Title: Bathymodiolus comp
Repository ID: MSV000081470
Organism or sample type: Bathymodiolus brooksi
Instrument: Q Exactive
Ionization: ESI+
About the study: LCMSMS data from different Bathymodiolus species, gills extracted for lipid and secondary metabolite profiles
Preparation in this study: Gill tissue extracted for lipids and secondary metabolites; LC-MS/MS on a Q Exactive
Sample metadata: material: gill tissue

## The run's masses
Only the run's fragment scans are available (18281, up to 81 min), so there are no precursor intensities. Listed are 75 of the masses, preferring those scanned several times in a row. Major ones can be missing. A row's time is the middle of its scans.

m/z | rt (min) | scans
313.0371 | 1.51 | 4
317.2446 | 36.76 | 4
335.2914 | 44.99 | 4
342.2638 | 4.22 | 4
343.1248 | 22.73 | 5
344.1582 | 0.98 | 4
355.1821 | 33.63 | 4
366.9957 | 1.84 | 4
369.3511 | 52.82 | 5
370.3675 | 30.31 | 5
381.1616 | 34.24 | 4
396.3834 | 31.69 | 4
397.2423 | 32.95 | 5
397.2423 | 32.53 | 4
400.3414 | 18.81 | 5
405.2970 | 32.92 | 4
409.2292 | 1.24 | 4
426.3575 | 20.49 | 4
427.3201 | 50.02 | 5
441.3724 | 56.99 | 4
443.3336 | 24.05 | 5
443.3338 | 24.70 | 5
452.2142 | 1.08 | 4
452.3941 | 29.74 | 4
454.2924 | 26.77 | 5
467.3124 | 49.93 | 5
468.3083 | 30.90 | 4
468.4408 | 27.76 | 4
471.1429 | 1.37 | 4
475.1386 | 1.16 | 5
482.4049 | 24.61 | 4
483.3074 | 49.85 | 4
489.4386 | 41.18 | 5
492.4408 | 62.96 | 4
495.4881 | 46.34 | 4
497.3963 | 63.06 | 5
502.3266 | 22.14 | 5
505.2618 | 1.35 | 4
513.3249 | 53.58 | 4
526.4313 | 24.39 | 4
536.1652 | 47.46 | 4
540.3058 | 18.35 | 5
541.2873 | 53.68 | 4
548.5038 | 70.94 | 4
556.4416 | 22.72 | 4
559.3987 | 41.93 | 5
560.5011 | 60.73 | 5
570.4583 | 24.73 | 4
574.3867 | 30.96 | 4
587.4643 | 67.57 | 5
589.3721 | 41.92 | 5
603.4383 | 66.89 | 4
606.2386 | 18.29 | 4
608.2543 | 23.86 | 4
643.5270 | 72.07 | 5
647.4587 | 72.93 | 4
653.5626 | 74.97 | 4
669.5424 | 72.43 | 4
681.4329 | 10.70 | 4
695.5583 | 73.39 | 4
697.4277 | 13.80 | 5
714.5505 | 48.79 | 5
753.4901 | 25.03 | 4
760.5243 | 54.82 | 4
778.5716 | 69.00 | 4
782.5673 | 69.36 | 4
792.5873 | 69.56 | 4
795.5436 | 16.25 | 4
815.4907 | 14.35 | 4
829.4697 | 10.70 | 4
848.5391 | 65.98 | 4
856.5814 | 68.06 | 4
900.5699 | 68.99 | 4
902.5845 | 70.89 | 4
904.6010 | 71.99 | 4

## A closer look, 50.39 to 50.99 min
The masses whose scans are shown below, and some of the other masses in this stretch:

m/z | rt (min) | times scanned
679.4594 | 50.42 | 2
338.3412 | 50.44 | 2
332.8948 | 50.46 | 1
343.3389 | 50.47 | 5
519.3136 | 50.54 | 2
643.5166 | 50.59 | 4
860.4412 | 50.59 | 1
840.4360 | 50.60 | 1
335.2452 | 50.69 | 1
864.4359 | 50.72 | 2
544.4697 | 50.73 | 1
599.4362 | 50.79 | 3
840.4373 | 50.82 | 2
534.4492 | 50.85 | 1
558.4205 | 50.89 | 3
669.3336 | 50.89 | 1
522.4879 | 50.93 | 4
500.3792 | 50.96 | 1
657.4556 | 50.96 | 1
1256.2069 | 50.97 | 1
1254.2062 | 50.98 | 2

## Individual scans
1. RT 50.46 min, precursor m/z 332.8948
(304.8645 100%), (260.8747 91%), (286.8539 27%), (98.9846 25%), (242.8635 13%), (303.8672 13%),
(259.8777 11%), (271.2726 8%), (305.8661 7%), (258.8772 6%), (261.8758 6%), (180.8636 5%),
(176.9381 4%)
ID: Likely inorganic or metal-containing ion.

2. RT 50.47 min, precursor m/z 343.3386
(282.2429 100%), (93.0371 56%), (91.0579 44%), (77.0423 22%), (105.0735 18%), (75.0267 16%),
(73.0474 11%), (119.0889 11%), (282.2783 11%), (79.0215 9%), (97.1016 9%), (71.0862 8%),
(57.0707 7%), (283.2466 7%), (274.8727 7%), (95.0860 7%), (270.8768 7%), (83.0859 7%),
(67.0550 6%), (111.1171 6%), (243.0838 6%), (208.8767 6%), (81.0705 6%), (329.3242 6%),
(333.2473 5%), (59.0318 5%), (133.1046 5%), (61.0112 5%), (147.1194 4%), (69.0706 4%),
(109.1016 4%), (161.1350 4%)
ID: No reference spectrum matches. No confident formula. Low-mass fragments fit 111.1171 C8H15+, 97.1016 C7H13+, 95.0860 C7H11+, 83.0859 C6H11+, 81.0705 C6H9+, 71.0862 C5H11+.

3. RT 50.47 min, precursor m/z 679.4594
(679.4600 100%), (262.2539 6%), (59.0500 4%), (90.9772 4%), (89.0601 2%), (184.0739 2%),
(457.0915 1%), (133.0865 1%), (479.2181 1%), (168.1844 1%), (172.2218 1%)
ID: Ion formula C33H68NaO12+; adduct and structure open. This ion alone may not settle the call.

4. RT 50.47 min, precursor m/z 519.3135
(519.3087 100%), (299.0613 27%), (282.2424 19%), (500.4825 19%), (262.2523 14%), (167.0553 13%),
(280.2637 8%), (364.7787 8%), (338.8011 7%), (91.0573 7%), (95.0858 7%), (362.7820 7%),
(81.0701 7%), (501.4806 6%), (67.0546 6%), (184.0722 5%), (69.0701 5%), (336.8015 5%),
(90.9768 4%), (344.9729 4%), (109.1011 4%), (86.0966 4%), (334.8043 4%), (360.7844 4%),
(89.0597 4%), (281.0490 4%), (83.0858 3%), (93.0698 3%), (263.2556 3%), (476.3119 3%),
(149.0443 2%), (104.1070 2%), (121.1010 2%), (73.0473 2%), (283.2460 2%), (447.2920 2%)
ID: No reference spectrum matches. No confident formula. Low-mass fragments fit 109.1011 C8H13+, 104.1070 C5H14NO+, 95.0858 C7H11+, 93.0698 C7H9+, 89.0597 C4H9O2+, 86.0966 C5H12N+, 83.0858 C6H11+, 81.0701 C6H9+, 69.0701 C5H9+, 67.0546 C5H7+.

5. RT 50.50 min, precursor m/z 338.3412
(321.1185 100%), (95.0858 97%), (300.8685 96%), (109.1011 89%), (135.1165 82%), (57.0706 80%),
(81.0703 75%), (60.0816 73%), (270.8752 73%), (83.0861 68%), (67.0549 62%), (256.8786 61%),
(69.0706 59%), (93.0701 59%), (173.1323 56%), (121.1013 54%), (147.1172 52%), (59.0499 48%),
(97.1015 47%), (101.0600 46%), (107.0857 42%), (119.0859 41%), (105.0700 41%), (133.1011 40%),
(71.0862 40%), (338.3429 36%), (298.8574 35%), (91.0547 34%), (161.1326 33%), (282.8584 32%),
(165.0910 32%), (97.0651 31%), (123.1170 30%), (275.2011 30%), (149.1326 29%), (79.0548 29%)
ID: Ion formula probably C22H44NO+.
Assigned peaks:
- 338.3429 C22H44NO+ (precursor)
- 161.1326 C12H17+
- 149.1326 C11H17+
- 147.1172 C11H15+
- 135.1165 C10H15+
- 133.1011 C10H13+
- 123.1170 C9H15+
- 121.1013 C9H13+
- 119.0859 C9H11+
- 109.1011 C8H13+
- 107.0857 C8H11+
- 105.0700 C8H9+
- 97.1015 C7H13+
- 97.0651 C6H9O+
- 95.0858 C7H11+
- 93.0701 C7H9+
- 91.0547 C7H7+
- 83.0861 C6H11+
- 81.0703 C6H9+
- 79.0548 C6H7+
- 71.0862 C5H11+
- 69.0706 C5H9+
- 67.0549 C5H7+
- 59.0499 C3H7O+
- 57.0706 C4H9+

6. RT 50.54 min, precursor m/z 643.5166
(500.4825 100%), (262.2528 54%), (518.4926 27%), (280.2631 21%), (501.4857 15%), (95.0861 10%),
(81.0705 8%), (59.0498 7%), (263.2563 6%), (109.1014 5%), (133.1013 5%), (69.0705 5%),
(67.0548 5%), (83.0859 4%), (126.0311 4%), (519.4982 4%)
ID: [M+H]+ of C36H71N2O5P; a weak lead is CCCCCCCCCC=CCCC=CC(O)C(COP(=O)(O)CCN)NC(=O)CCCCCCCCCCCCCCC or something close to it. Class: Sphingolipids.
Chance of each structure for C36H71N2O5P [M+H]+:
- CCCCCCCCCC=CCCC=CC(O)C(COP(=O)(O)CCN)NC(=O)CCCCCCCCCCCCCCC: 38%
- something else: 62%
Assigned peaks:
- 500.4825 C34H62NO+
- 262.2528 C18H32N+
- 133.1013 C10H13+
- 126.0311 C2H9NO3P+
- 109.1014 C8H13+
- 95.0861 C7H11+
- 83.0859 C6H11+
- 81.0705 C6H9+
- 69.0705 C5H9+
- 67.0548 C5H7+
- 59.0498 C3H7O+

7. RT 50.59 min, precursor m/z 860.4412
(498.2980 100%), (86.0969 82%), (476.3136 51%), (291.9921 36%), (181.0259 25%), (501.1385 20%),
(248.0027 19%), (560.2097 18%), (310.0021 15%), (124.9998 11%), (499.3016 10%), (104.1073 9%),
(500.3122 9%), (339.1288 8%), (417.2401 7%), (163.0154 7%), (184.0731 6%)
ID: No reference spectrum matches. No confident formula. Low-mass fragments fit 104.1073 C5H14NO+, 86.0969 C5H12N+.

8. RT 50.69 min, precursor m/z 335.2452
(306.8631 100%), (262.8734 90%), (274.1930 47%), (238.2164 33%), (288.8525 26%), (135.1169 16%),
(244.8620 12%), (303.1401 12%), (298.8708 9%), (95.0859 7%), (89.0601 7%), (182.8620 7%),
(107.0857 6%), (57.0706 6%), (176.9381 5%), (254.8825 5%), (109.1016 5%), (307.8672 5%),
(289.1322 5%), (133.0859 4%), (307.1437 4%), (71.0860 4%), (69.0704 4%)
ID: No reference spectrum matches. No confident formula. Low-mass fragments fit 135.1169 C10H15+, 107.0857 C8H11+, 95.0859 C7H11+, 89.0601 C4H9O2+.

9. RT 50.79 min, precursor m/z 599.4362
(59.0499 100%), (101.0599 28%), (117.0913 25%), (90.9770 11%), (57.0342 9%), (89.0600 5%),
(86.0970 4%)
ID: [M+H]+ of C30H62O11; a weak lead is CC(O)COC(C)COC(C)COC(C)COC(C)COCC(C)OCC(C)OCC(C)OCC(C)OCC(C)O or something close to it. Class: Organooxygen compounds.
Assigned peaks:
- 117.0913 C6H13O2+
- 101.0599 C5H9O2+
- 89.0600 C4H9O2+
- 59.0499 C3H7O+
- 57.0342 C3H5O+

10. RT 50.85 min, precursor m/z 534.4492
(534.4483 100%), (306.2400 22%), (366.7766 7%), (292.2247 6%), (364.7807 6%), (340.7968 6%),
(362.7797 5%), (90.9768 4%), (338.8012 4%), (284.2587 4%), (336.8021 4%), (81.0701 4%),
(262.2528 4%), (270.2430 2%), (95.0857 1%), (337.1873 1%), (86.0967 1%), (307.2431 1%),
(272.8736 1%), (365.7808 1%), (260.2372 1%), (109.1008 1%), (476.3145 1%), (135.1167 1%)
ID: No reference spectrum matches. No confident formula. Low-mass fragments fit 95.0857 C7H11+, 86.0967 C5H12N+, 81.0701 C6H9+.

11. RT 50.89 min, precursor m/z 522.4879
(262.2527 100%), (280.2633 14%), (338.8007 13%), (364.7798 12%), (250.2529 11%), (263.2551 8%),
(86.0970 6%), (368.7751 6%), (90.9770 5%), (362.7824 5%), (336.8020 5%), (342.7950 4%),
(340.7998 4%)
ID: Tentatively the lipid Cer 33:2;O2 (C33H63NO3, [M+H]+).
Assigned peaks:
- 262.2527 C18H32N+
- 250.2529 C17H32N+
- 86.0970 C5H12N+

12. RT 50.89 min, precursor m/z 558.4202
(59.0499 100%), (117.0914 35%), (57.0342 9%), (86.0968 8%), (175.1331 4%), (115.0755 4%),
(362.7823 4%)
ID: Tentatively PPG (9), CC(O)COC(C)COC(C)COC(C)COC(C)COC(C)COC(C)COC(C)COC(C)CO (C27H56O10, [M+NH4]+). Class: Organooxygen compounds.
Chance of each structure for C27H56O10 [M+NH4]+:
- PPG (9), CC(O)COC(C)COC(C)COC(C)COC(C)COC(C)COC(C)COC(C)COC(C)CO: 57%
- something else: 43%
Assigned peaks:
- 175.1331 C9H19O3+
- 117.0914 C6H13O2+
- 115.0755 C6H11O2+
- 59.0499 C3H7O+
- 57.0342 C3H5O+

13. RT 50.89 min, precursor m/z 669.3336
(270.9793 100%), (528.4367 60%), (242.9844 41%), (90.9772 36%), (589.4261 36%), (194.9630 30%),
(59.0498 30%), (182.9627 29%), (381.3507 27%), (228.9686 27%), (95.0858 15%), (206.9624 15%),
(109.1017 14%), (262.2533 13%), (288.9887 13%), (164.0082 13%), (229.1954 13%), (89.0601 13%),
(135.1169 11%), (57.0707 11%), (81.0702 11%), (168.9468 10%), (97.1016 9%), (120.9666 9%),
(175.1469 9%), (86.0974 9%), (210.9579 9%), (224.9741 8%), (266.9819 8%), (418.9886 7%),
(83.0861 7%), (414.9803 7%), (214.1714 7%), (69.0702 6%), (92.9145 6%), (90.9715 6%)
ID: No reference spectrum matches. No confident formula. Low-mass fragments fit 135.1169 C10H15+, 109.1017 C8H13+, 97.1016 C7H13+, 95.0858 C7H11+, 89.0601 C4H9O2+, 83.0861 C6H11+, 81.0702 C6H9+, 69.0702 C5H9+, 59.0498 C3H7O+.

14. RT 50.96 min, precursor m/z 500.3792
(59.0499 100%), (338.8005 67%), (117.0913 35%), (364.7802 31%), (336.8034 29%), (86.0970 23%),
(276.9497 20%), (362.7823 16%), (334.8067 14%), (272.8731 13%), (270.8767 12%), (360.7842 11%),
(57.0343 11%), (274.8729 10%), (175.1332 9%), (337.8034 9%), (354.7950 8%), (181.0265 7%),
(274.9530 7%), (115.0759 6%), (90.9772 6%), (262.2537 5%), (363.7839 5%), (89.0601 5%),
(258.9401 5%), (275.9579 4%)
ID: Ion formula C24H54NO9+; adduct and structure open. Some main peaks are unassigned, so the spectrum may be mixed.

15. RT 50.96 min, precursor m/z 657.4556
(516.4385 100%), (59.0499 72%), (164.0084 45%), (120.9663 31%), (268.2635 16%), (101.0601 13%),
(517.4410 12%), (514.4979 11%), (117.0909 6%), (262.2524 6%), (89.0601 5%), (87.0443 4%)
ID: Tentatively the lipid PE-Cer 31:1;O3 (C33H67N2O7P, [M+Na]+). This ion alone may not settle the call.
Assigned peaks:
- 516.4385 C31H59NNaO3+
- 268.2635 C17H34NO+
- 164.0084 C2H8NNaO4P+
- 117.0909 C6H13O2+
- 101.0601 C5H9O2+
- 87.0443 C4H7O2+
- 59.0499 C3H7O+

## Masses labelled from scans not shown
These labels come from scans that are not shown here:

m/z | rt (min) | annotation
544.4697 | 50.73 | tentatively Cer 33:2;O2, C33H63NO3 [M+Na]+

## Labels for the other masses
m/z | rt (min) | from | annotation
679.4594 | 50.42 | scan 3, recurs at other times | probably C33H68NaO12+ (perhaps background, or a peak's tail)
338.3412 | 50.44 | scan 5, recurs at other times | tentatively C22H44NO+ (perhaps background, or a peak's tail)
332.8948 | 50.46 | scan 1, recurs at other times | probably an inorganic or metal-containing ion (perhaps background, or a peak's tail)
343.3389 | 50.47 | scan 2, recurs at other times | unlabelled (perhaps background, or a peak's tail)
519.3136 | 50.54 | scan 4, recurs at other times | unlabelled (perhaps background, or a peak's tail)
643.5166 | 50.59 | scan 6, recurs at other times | tentatively CCCCCCCCCC=CCCC=CC(O)C(COP(=O)(O)CCN)NC(=O)CCCCCCCCCCCCCCC or an isomer, C36H71N2O5P [M+H]+ (perhaps background, or a peak's tail)
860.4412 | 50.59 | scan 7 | unlabelled
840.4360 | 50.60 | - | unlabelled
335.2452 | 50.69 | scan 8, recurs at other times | unlabelled (perhaps background, or a peak's tail)
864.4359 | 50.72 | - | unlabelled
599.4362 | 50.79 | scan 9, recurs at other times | tentatively CC(O)COC(C)COC(C)COC(C)COC(C)COCC(C)OCC(C)OCC(C)OCC(C)OCC(C)O or an isomer, C30H62O11 [M+H]+, usually a lab contaminant (perhaps background, or a peak's tail)
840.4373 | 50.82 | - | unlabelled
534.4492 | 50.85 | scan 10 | unlabelled
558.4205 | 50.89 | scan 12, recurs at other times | tentatively PPG (9), C27H56O10 [M+NH4]+, usually a lab contaminant (perhaps background, or a peak's tail)
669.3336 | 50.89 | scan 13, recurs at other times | unlabelled (perhaps background, or a peak's tail)
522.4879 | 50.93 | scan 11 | tentatively Cer 33:2;O2, C33H63NO3 [M+H]+
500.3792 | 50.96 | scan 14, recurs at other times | probably C24H54NO9+ (the spectrum may be mixed) (perhaps background, or a peak's tail)
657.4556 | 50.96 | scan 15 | tentatively PE-Cer 31:1;O3, C33H67N2O7P [M+Na]+
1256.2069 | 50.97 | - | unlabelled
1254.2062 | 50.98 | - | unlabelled